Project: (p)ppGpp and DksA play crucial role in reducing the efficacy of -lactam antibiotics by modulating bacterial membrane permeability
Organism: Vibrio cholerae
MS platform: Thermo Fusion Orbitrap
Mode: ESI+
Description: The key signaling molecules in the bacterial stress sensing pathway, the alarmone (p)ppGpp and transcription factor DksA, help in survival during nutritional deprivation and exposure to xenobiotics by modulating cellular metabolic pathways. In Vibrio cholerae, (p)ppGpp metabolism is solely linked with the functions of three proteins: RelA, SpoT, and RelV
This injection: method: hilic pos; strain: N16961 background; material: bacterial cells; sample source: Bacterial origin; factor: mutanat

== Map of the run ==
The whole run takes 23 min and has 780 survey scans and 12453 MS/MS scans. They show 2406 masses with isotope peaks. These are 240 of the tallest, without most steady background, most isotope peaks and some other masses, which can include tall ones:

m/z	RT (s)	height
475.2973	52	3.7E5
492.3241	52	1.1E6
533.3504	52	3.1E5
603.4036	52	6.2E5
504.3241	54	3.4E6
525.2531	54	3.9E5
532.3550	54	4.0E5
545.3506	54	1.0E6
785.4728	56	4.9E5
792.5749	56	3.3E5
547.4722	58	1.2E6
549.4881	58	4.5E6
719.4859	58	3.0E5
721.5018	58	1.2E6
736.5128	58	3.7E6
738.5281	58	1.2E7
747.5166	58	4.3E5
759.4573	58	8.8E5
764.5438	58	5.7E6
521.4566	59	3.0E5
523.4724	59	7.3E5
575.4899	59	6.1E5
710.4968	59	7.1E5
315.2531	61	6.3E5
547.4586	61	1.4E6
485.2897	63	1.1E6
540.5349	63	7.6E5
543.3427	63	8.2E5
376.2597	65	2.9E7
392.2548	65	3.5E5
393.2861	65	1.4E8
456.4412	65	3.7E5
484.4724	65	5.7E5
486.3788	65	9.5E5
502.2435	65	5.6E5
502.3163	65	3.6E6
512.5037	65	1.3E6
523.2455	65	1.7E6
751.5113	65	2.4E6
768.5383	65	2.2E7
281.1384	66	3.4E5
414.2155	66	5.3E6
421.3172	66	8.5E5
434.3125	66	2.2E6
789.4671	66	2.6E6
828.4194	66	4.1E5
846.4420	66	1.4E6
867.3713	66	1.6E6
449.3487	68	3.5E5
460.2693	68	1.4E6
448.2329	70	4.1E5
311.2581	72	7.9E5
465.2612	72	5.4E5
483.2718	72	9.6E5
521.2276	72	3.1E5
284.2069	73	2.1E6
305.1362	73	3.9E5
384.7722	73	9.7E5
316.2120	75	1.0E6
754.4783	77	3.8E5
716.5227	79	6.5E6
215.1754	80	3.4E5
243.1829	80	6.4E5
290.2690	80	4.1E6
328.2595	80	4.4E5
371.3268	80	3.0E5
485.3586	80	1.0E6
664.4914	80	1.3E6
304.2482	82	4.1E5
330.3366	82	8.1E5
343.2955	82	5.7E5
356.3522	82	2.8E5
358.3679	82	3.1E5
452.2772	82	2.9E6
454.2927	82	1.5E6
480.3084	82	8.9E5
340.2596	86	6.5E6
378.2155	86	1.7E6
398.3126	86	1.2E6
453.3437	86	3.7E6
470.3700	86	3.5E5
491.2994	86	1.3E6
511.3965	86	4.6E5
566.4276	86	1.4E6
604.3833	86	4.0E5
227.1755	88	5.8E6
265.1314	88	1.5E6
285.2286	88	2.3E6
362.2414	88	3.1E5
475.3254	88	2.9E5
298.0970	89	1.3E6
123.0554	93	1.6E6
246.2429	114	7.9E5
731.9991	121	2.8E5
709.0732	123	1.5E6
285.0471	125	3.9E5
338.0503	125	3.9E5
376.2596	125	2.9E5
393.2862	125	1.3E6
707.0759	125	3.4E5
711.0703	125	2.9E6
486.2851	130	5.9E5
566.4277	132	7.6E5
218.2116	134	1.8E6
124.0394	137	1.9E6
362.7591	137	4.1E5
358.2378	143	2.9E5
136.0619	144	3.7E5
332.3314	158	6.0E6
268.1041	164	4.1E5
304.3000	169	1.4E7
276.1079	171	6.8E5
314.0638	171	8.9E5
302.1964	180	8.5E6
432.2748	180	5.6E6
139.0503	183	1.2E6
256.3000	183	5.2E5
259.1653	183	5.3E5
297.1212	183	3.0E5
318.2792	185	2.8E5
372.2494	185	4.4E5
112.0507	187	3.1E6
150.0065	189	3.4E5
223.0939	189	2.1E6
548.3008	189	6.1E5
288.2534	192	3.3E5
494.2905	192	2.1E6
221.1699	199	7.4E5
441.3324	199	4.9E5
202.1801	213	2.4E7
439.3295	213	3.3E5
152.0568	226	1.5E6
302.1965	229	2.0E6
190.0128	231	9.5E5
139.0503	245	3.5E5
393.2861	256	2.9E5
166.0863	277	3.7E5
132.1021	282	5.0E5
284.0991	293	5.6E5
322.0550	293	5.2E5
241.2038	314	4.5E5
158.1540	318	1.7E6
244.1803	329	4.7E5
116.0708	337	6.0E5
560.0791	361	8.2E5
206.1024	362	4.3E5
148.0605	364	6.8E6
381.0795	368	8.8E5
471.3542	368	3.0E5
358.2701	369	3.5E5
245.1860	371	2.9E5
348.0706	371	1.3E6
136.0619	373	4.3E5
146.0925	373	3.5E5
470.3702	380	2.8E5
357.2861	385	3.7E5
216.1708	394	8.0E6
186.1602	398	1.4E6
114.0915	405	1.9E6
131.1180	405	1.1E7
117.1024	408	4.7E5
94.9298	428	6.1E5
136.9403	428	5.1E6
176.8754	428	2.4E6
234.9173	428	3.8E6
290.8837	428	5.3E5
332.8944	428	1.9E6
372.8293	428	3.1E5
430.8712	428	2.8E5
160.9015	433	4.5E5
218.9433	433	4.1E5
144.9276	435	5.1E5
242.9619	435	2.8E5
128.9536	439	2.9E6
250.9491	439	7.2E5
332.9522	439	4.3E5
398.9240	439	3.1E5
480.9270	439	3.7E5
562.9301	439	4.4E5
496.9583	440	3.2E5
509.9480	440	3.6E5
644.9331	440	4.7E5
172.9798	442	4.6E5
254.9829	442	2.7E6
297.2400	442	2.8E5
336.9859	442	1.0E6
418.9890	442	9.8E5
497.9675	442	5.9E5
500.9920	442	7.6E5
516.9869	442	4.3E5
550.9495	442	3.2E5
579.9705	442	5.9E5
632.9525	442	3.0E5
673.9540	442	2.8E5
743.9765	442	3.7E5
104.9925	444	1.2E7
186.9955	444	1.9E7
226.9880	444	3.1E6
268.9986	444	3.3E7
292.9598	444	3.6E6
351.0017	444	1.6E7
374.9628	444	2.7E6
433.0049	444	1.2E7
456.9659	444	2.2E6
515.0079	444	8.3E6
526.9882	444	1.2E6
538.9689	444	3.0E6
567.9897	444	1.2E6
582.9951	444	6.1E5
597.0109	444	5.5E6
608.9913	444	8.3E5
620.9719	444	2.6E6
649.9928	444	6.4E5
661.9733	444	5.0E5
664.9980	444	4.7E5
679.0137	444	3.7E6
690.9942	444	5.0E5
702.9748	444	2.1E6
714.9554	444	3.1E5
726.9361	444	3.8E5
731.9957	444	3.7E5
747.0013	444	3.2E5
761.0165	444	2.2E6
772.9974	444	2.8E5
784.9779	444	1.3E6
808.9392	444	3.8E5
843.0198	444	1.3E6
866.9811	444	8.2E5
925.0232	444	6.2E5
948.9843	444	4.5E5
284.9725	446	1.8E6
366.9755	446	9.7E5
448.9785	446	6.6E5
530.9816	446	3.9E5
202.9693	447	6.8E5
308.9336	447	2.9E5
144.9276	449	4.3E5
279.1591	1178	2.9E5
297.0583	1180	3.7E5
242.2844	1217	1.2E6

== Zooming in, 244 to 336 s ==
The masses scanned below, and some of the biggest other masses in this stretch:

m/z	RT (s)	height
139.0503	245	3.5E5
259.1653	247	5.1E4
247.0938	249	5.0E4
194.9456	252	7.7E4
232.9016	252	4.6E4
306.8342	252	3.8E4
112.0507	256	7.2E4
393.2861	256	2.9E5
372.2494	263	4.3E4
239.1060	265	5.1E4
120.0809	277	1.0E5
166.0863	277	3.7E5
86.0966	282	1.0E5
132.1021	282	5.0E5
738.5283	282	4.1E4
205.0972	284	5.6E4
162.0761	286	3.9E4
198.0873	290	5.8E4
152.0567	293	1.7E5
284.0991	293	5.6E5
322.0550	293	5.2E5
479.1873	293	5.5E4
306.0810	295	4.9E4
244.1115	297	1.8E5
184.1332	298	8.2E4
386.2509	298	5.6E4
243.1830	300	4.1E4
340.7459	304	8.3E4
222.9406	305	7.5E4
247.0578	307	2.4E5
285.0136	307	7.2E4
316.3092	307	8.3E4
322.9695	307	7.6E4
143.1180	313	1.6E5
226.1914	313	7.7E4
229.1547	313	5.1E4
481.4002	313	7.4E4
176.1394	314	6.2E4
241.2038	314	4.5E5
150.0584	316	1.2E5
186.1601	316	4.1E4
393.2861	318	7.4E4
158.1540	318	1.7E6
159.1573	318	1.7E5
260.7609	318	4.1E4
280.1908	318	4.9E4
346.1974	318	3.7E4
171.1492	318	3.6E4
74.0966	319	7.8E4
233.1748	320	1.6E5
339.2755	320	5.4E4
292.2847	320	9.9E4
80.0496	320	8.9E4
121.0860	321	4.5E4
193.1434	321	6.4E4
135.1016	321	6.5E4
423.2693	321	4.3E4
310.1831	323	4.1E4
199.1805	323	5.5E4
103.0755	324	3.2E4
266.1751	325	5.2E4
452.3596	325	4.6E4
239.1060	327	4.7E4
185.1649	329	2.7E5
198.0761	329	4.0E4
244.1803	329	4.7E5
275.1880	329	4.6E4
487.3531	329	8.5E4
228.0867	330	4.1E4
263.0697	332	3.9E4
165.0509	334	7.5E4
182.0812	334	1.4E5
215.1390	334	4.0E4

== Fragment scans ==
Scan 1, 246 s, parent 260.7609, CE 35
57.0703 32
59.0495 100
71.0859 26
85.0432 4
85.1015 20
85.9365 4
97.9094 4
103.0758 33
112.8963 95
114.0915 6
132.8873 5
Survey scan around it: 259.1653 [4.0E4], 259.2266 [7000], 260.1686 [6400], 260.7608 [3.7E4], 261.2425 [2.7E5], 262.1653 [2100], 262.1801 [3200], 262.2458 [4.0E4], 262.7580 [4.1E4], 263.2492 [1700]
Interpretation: Unassigned. The spectrum may be mixed.

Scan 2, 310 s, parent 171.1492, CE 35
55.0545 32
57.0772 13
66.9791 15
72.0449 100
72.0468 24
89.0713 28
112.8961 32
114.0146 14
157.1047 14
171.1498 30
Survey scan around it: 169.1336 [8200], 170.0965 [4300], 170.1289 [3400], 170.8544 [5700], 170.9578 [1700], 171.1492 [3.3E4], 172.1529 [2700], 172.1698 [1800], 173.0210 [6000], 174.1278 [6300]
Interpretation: Tentatively 3-Cyclohexyl-1,1-dimethylurea, CN(C)C(=O)NC1CCCCC1 (C9H18N2O, [M+H]+). This scan alone may not settle the call.
Assigned peaks: 171.1498 C9H19N2O+ precursor | 89.0713 C3H9N2O+ loss of C6H10 | 72.0449 C3H6NO+ loss of C6H13N | 55.0545 C4H7+
Possible structures for C9H18N2O [M+H]+ (probability): 3-Cyclohexyl-1,1-dimethylurea, CN(C)C(=O)NC1CCCCC1, p=0.56 | N,N,4,4,6-pentamethyl-5,6-dihydro-1,3-oxazin-2-amine, CC1CC(C)(C)N=C(N(C)C)O1, p=0.04 | none of these, p=0.40

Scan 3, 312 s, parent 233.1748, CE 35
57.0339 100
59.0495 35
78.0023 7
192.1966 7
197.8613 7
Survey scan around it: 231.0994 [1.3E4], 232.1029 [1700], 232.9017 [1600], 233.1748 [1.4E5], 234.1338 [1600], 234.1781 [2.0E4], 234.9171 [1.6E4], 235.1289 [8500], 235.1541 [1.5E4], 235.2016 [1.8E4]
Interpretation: The ion is C12H25O4+.
Assigned peaks: 59.0495 C3H7O+ | 57.0339 C3H5O+
Possible structures (probability): Tetrapropylene glycol, CC(O)COC(C)COC(C)COC(C)CO as [M+H-H2O]+, p=0.05 | 3-[3-(3-prop-2-enoxypropoxy)propoxy]propan-1-ol, C=CCOCCCOCCCOCCCO as [M+H]+, p=0.04 | CC=COC(C)COCC(C)OCC(C)O as [M+H]+ (in silico), p=0.04 | none of these, p=0.87

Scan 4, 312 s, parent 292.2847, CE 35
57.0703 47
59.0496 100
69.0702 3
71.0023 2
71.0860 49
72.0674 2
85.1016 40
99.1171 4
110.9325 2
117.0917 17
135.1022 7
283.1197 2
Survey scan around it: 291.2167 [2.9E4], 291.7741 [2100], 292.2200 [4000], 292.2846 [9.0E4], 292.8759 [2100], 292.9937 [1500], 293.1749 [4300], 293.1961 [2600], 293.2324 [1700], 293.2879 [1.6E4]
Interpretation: C16H38NO3+; most likely C16H34O3 as [M+NH4]+. No structure assigned.
Assigned peaks: 135.1022 C6H15O3+ | 117.0917 C6H13O2+ | 85.1016 C6H13+ | 71.0860 C5H11+ | 59.0496 C3H7O+ | 57.0703 C4H9+

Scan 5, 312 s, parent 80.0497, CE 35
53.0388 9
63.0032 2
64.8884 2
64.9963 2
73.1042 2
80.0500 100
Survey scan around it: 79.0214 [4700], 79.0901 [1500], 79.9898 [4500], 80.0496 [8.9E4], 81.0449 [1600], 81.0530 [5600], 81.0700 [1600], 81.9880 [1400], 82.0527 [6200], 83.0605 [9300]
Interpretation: The ion is C5H6N+.
Assigned peaks: 80.0500 C5H6N+ precursor | 53.0388 C4H5+ loss of HCN

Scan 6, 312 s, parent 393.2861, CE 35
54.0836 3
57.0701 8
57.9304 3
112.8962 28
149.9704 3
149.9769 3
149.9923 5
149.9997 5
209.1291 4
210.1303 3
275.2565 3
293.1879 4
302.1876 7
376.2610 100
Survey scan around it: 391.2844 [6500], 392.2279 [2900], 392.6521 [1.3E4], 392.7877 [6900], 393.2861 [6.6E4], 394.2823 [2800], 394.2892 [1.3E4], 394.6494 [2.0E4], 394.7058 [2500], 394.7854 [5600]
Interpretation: The ion is C21H37N4O3+. Another ion of the same compound would help confirm this.
Assigned peaks: 376.2610 C21H34N3O3+ loss of NH3 | 293.1879 C16H25N2O3+ | 57.0701 C4H9+

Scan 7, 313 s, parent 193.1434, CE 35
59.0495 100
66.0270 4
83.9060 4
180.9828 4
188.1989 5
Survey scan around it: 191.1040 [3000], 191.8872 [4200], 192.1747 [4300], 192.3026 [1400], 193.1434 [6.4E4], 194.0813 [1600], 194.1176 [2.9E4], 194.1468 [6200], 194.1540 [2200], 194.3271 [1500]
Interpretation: The ion is C9H21O4+.
Assigned peaks: 59.0495 C3H7O+

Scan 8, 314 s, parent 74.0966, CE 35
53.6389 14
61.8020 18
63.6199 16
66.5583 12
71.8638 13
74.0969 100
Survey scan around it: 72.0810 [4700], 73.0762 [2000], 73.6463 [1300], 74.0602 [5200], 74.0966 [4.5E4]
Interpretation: Best ion formula, uncertain: C4H12N+. This scan alone may not settle the call.

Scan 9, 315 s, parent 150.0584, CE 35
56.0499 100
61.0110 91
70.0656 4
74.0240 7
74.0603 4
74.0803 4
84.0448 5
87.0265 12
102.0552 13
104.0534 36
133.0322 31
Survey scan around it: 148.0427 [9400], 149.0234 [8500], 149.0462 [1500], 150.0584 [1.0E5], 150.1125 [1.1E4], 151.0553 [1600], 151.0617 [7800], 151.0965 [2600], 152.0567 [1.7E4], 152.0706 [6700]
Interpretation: Neutral formula C5H11NO2S ([M+H]+); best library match Methionine, SMILES CSCCC(N)C(=O)O.
Assigned peaks: 133.0322 C5H9O2S+ loss of NH3 | 104.0534 C4H10NS+ loss of CH2O2 | 102.0552 C4H8NO2+ loss of CH4S | 87.0265 C4H7S+ loss of CH5NO2 | 84.0448 C4H6NO+ | 74.0603 C3H8NO+ loss of C2H4OS | 74.0240 C2H4NO2+ loss of C3H8S | 61.0110 C2H5S+ loss of C3H7NO2 | 56.0499 C3H6N+ loss of C2H6O2S

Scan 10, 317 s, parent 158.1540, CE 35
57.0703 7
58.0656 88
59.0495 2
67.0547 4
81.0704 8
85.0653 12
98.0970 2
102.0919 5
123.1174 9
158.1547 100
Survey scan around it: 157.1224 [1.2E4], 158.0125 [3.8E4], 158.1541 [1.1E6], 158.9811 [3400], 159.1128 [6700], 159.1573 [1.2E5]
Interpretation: [M+H]+ of C9H19NO, probably 2,2,6,6-Tetramethyl-4-piperidinol, CC1(C)CC(O)CC(C)(C)N1.
Assigned peaks: 158.1547 C9H20NO+ precursor | 123.1174 C9H15+ loss of H2O + NH3 | 102.0919 C5H12NO+ loss of C4H8 | 85.0653 C5H9O+ loss of C4H11N | 81.0704 C6H9+ | 67.0547 C5H7+ | 58.0656 C3H8N+ | 57.0703 C4H9+
Possible structures for C9H19NO [M+H]+ (probability): 2,2,6,6-Tetramethyl-4-piperidinol, CC1(C)CC(O)CC(C)(C)N1, p=0.76 | none of these, p=0.24

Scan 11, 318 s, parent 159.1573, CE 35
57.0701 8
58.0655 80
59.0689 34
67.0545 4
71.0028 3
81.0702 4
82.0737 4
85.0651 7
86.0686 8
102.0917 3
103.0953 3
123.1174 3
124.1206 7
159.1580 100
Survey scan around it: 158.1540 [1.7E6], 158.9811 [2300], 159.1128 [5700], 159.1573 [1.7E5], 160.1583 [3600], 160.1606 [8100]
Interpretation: [M+H]+ of C9H19NO, probably 2,2,6,6-Tetramethyl-4-piperidinol, CC1(C)CC(O)CC(C)(C)N1. What was isolated is the M+1 isotope of that ion.

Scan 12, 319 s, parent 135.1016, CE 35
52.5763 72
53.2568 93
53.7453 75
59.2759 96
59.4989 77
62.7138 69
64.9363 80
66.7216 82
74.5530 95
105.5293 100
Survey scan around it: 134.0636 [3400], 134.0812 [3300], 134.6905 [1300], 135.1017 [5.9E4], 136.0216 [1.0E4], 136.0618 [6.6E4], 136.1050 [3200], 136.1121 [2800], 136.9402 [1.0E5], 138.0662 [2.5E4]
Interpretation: The ion is C6H15O3+. This scan alone may not settle the call. Much of the strong signal is not assigned to this ion.

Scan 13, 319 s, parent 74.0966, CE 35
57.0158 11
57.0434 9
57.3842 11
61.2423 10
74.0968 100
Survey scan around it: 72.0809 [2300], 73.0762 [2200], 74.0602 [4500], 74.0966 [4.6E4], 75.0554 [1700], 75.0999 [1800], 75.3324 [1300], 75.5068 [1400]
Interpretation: The ion is C4H12N+. This scan alone may not settle the call.

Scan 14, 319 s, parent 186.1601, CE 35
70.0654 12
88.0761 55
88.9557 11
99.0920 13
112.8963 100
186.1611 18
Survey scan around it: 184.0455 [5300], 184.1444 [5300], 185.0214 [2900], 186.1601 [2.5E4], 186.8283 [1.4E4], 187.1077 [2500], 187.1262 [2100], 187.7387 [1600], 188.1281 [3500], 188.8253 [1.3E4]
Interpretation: Best ion formula, uncertain: C9H20N3O+. This scan alone may not settle the call. Much of the strong signal is not assigned to this ion.

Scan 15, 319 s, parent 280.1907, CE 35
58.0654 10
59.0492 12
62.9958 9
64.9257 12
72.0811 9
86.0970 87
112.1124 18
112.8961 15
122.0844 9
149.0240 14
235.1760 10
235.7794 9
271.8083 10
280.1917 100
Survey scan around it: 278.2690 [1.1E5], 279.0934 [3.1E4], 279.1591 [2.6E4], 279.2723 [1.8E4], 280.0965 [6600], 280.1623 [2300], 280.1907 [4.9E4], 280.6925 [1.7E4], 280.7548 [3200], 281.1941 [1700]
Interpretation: Best ion formula, uncertain: C16H26NO3+.
Assigned peaks: 280.1917 C16H26NO3+ precursor | 149.0240 C8H5O3+ | 112.1124 C7H14N+ | 86.0970 C5H12N+ | 72.0811 C4H10N+ | 59.0492 C3H7O+ | 58.0654 C3H8N+
Possible structures for C16H25NO3 [M+H]+ (probability): CC(C)NCCOc1cccc(OCC(=O)C(C)C)c1, p=0.14 | 3-(propan-2-ylamino)-1-(2-prop-2-enoxyphenoxy)butan-2-ol, C=CCOc1ccccc1OCC(O)C(C)NC(C)C, p=0.05 | none of these, p=0.81

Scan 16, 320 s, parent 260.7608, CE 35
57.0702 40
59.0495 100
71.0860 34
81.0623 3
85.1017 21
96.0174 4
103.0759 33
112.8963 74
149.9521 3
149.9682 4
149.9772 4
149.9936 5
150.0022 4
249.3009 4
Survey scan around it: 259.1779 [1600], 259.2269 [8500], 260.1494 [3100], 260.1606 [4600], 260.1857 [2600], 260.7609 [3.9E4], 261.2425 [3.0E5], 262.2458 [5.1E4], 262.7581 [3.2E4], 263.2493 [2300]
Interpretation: Unknown. The spectrum may be mixed.

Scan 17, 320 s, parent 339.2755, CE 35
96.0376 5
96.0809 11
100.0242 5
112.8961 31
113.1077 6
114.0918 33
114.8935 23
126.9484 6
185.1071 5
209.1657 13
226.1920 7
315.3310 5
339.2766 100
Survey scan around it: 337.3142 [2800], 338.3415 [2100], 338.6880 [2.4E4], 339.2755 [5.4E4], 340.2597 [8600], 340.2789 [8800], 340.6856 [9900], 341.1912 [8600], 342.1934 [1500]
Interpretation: Not annotated.

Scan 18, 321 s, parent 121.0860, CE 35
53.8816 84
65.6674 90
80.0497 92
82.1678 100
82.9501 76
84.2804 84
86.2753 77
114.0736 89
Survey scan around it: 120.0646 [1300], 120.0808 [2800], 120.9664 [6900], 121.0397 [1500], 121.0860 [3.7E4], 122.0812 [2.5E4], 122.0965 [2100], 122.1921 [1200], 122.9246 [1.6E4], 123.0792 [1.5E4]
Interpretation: C5H13O3+; most likely C5H12O3 as [M+H]+. No structure assigned. Much of the strong signal is not assigned to this ion.

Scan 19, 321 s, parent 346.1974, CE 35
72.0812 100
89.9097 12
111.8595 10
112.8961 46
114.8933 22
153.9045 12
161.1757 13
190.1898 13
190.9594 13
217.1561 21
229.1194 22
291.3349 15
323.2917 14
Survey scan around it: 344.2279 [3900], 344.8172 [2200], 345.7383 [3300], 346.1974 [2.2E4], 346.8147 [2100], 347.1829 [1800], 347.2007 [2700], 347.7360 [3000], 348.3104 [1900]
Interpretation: The ion is C15H28N3O6+. This scan alone may not settle the call. Much of the strong signal is not assigned to this ion.

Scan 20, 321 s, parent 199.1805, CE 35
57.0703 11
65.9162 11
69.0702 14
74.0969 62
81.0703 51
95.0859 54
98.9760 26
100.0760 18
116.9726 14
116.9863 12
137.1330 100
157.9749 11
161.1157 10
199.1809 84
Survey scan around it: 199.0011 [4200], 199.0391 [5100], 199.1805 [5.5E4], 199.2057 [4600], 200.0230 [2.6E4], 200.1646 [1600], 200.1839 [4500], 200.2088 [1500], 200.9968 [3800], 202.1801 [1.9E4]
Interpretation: C11H23N2O+; most likely C11H22N2O as [M+H]+. No structure assigned.
Assigned peaks: 199.1809 C11H23N2O+ precursor | 137.1330 C10H17+ loss of CH6N2O | 100.0760 C5H10NO+ loss of C6H13N | 95.0859 C7H11+ | 81.0703 C6H9+ | 74.0969 C4H12N+ | 69.0702 C5H9+ | 57.0703 C4H9+

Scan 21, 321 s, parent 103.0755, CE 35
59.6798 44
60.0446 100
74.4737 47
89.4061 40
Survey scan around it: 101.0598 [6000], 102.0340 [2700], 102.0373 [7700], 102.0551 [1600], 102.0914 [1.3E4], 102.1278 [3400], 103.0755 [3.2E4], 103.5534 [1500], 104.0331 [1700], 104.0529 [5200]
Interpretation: The ion is C5H11O2+. This scan alone may not settle the call. Much of the strong signal is not assigned to this ion.

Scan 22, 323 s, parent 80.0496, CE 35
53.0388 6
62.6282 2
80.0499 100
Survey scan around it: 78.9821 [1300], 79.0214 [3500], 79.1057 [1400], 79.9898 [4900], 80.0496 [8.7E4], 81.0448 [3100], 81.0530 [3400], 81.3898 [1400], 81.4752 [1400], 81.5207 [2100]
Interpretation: The ion is C5H6N+. This scan alone may not settle the call.
Assigned peaks: 80.0499 C5H6N+ precursor | 53.0388 C4H5+ loss of HCN

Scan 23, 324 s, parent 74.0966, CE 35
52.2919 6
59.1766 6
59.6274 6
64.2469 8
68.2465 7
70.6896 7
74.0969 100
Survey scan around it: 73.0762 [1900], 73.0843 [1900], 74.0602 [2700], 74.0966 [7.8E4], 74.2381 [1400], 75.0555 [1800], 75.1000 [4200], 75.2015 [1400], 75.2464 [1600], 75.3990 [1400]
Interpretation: Best ion formula, uncertain: C4H12N+. This scan alone may not settle the call.

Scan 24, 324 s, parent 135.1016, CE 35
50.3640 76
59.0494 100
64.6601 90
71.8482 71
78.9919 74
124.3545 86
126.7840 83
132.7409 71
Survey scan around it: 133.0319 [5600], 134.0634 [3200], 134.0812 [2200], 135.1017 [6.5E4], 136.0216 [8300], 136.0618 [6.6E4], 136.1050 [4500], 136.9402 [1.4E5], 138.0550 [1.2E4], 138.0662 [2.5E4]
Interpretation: The ion is C6H15O3+. This scan alone may not settle the call. Much of the strong signal is not assigned to this ion.

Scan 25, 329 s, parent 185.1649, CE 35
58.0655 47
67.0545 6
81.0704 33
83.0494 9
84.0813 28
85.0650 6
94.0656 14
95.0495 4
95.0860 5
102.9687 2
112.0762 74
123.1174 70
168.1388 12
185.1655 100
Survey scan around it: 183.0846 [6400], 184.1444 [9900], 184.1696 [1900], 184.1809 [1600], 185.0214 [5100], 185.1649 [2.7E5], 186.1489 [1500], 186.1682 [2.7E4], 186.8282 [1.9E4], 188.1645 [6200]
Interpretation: The ion is C10H21N2O+.
Assigned peaks: 185.1655 C10H21N2O+ precursor | 168.1388 C10H18NO+ loss of NH3 | 123.1174 C9H15+ loss of CH6N2O | 112.0762 C6H10NO+ loss of C4H11N | 95.0860 C7H11+ loss of C3H10N2O | 95.0495 C6H7O+ | 94.0656 C6H8N+ | 85.0650 C5H9O+ | 84.0813 C5H10N+ | 83.0494 C5H7O+ | 81.0704 C6H9+ | 67.0545 C5H7+ | 58.0655 C3H8N+

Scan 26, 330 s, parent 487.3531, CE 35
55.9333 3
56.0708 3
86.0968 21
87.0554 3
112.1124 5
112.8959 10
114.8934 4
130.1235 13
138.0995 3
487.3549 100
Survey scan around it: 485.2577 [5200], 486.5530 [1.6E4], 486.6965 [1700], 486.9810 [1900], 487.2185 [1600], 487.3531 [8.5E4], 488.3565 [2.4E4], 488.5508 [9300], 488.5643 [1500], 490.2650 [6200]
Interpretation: Best ion formula, uncertain: C29H47N2O4+.
Assigned peaks: 487.3549 C29H47N2O4+ precursor | 130.1235 C7H16NO+ | 112.1124 C7H14N+ | 87.0554 C3H7N2O+ | 86.0968 C5H12N+
Possible structures for C29H46N2O4 [M+H]+ (probability): CC(C)CNCC(O)COc1ccc(C(C)(C)c2ccc(OCC(O)CNCC(C)C)cc2)cc1, p=0.42 | none of these, p=0.58

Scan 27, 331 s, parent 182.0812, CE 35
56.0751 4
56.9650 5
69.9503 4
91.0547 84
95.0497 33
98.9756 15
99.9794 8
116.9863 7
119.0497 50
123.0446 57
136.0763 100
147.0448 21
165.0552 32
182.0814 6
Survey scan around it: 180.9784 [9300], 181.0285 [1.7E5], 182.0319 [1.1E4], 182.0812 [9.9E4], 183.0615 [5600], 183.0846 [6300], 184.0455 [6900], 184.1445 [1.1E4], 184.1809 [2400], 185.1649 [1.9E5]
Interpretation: Level 2: Tyrosine | C9H11NO3 | [M+H]+ | c1cc(CC(N)C(=O)O)ccc1O.
Assigned peaks: 182.0814 C9H12NO3+ precursor | 165.0552 C9H9O3+ loss of NH3 | 147.0448 C9H7O2+ loss of H2O + NH3 | 136.0763 C8H10NO+ loss of CH2O2 | 123.0446 C7H7O2+ loss of C2H5NO | 119.0497 C8H7O+ loss of CH5NO2 | 95.0497 C6H7O+ loss of C3H5NO2 | 91.0547 C7H7+ loss of C2H5NO3

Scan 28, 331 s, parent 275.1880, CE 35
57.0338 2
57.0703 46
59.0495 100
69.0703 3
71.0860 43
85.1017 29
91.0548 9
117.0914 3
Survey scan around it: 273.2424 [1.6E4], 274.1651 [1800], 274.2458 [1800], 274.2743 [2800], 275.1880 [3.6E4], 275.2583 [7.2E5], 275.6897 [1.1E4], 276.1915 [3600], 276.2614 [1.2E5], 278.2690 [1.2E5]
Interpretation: No annotation. The spectrum may be mixed.

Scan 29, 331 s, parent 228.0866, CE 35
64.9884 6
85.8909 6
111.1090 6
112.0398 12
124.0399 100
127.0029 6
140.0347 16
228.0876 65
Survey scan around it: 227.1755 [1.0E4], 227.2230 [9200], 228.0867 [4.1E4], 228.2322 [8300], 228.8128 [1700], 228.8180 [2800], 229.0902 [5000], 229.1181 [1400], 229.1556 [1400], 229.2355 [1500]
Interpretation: The ion is C10H14NO5+.
Assigned peaks: 228.0876 C10H14NO5+ precursor | 140.0347 C6H6NO3+ loss of C4H8O2 | 127.0029 C5H3O4+ | 124.0399 C6H6NO2+ | 112.0398 C5H6NO2+

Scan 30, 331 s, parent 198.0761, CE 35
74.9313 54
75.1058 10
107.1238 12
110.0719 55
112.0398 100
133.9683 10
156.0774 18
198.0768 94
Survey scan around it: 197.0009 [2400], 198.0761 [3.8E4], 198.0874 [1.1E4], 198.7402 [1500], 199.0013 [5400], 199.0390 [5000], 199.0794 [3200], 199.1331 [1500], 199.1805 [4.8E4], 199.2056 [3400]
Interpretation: No confident match or formula.

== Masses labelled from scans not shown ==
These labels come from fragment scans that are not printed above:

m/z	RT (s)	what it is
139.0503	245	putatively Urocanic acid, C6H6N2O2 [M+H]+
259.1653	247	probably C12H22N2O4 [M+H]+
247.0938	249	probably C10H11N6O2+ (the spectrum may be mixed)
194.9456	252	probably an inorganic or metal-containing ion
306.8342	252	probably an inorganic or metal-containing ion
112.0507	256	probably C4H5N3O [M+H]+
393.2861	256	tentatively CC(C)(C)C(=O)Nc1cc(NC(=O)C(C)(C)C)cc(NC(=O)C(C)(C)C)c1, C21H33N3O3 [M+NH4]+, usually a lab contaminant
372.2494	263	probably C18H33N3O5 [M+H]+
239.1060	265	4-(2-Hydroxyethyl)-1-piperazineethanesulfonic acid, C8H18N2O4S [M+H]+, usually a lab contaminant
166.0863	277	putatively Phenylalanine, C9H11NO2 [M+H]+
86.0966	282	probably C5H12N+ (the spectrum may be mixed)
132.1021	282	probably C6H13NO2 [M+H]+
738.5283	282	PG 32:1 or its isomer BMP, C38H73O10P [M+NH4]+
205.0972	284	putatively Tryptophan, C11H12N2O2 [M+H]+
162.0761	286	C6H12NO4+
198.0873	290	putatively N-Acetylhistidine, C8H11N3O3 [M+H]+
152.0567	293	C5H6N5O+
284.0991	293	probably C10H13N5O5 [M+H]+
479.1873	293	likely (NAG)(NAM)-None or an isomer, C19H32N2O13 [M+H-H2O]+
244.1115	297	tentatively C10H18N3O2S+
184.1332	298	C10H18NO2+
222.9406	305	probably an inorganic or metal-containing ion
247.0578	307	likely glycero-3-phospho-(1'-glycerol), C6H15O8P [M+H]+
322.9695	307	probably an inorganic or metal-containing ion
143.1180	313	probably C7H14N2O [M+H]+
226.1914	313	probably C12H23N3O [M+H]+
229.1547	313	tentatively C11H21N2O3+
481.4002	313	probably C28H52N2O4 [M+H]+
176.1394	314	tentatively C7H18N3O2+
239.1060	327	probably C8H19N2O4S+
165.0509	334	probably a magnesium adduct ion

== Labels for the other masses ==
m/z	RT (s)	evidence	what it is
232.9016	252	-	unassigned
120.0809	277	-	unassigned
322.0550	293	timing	probably [M+K]+ of the molecule that gives 284.0991 (C10H13N5O5)
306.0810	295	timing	probably [M+Na]+ of the molecule that gives 284.0991 (C10H13N5O5)
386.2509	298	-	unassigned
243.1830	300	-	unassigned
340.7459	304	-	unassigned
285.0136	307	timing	probably [M+K]+ of the molecule that gives 247.0578 (likely glycero-3-phospho-(1'-glycerol))
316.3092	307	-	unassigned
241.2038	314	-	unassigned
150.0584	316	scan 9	putatively Methionine, C5H11NO2S [M+H]+
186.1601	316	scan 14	tentatively C9H20N3O+ (the spectrum may be mixed)
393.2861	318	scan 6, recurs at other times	probably C21H37N4O3+ (perhaps background, or a peak's tail)
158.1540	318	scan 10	likely 2,2,6,6-Tetramethyl-4-piperidinol, C9H19NO [M+H]+, usually a lab contaminant
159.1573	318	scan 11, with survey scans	probably an isotope peak of 158.1540
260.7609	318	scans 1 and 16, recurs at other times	unassigned (perhaps background, or a peak's tail)
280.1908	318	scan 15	tentatively C16H26NO3+
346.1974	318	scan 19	probably C15H28N3O6+ (the spectrum may be mixed)
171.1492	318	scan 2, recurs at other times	tentatively 3-Cyclohexyl-1,1-dimethylurea, C9H18N2O [M+H]+ (perhaps background, or a peak's tail)
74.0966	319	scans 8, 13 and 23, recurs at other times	tentatively C4H12N+ (perhaps background, or a peak's tail)
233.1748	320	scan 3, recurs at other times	C12H25O4+ (perhaps background, or a peak's tail)
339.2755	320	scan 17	unassigned
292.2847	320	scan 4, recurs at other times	probably C16H34O3 [M+NH4]+ (perhaps background, or a peak's tail)
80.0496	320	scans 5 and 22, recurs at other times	C5H6N+ (perhaps background, or a peak's tail)
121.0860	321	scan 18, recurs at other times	probably C5H12O3 [M+H]+ (the spectrum may be mixed) (perhaps background, or a peak's tail)
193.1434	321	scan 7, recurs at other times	C9H21O4+ (perhaps background, or a peak's tail)
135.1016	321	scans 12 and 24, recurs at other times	probably C6H15O3+ (the spectrum may be mixed) (perhaps background, or a peak's tail)
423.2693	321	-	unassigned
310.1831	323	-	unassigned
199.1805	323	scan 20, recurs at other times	probably C11H22N2O [M+H]+ (perhaps background, or a peak's tail)
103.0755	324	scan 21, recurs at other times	probably C5H11O2+ (the spectrum may be mixed) (perhaps background, or a peak's tail)
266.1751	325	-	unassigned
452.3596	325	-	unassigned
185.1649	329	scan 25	C10H21N2O+
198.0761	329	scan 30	unassigned
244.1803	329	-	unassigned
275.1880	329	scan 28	unassigned
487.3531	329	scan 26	tentatively C29H47N2O4+
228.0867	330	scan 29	C10H14NO5+
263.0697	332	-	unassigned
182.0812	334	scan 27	putatively Tyrosine, C9H11NO3 [M+H]+
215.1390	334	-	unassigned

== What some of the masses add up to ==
- At 293 s, 3 masses probably come from one molecule, C10H13N5O5: 284.0991 [M+H]+, 306.0810 [M+Na]+ and 322.0550 [M+K]+.
- At 307 s, 2 masses probably come from one molecule, likely glycero-3-phospho-(1'-glycerol) (C6H15O8P): 247.0578 [M+H]+ and 285.0136 [M+K]+.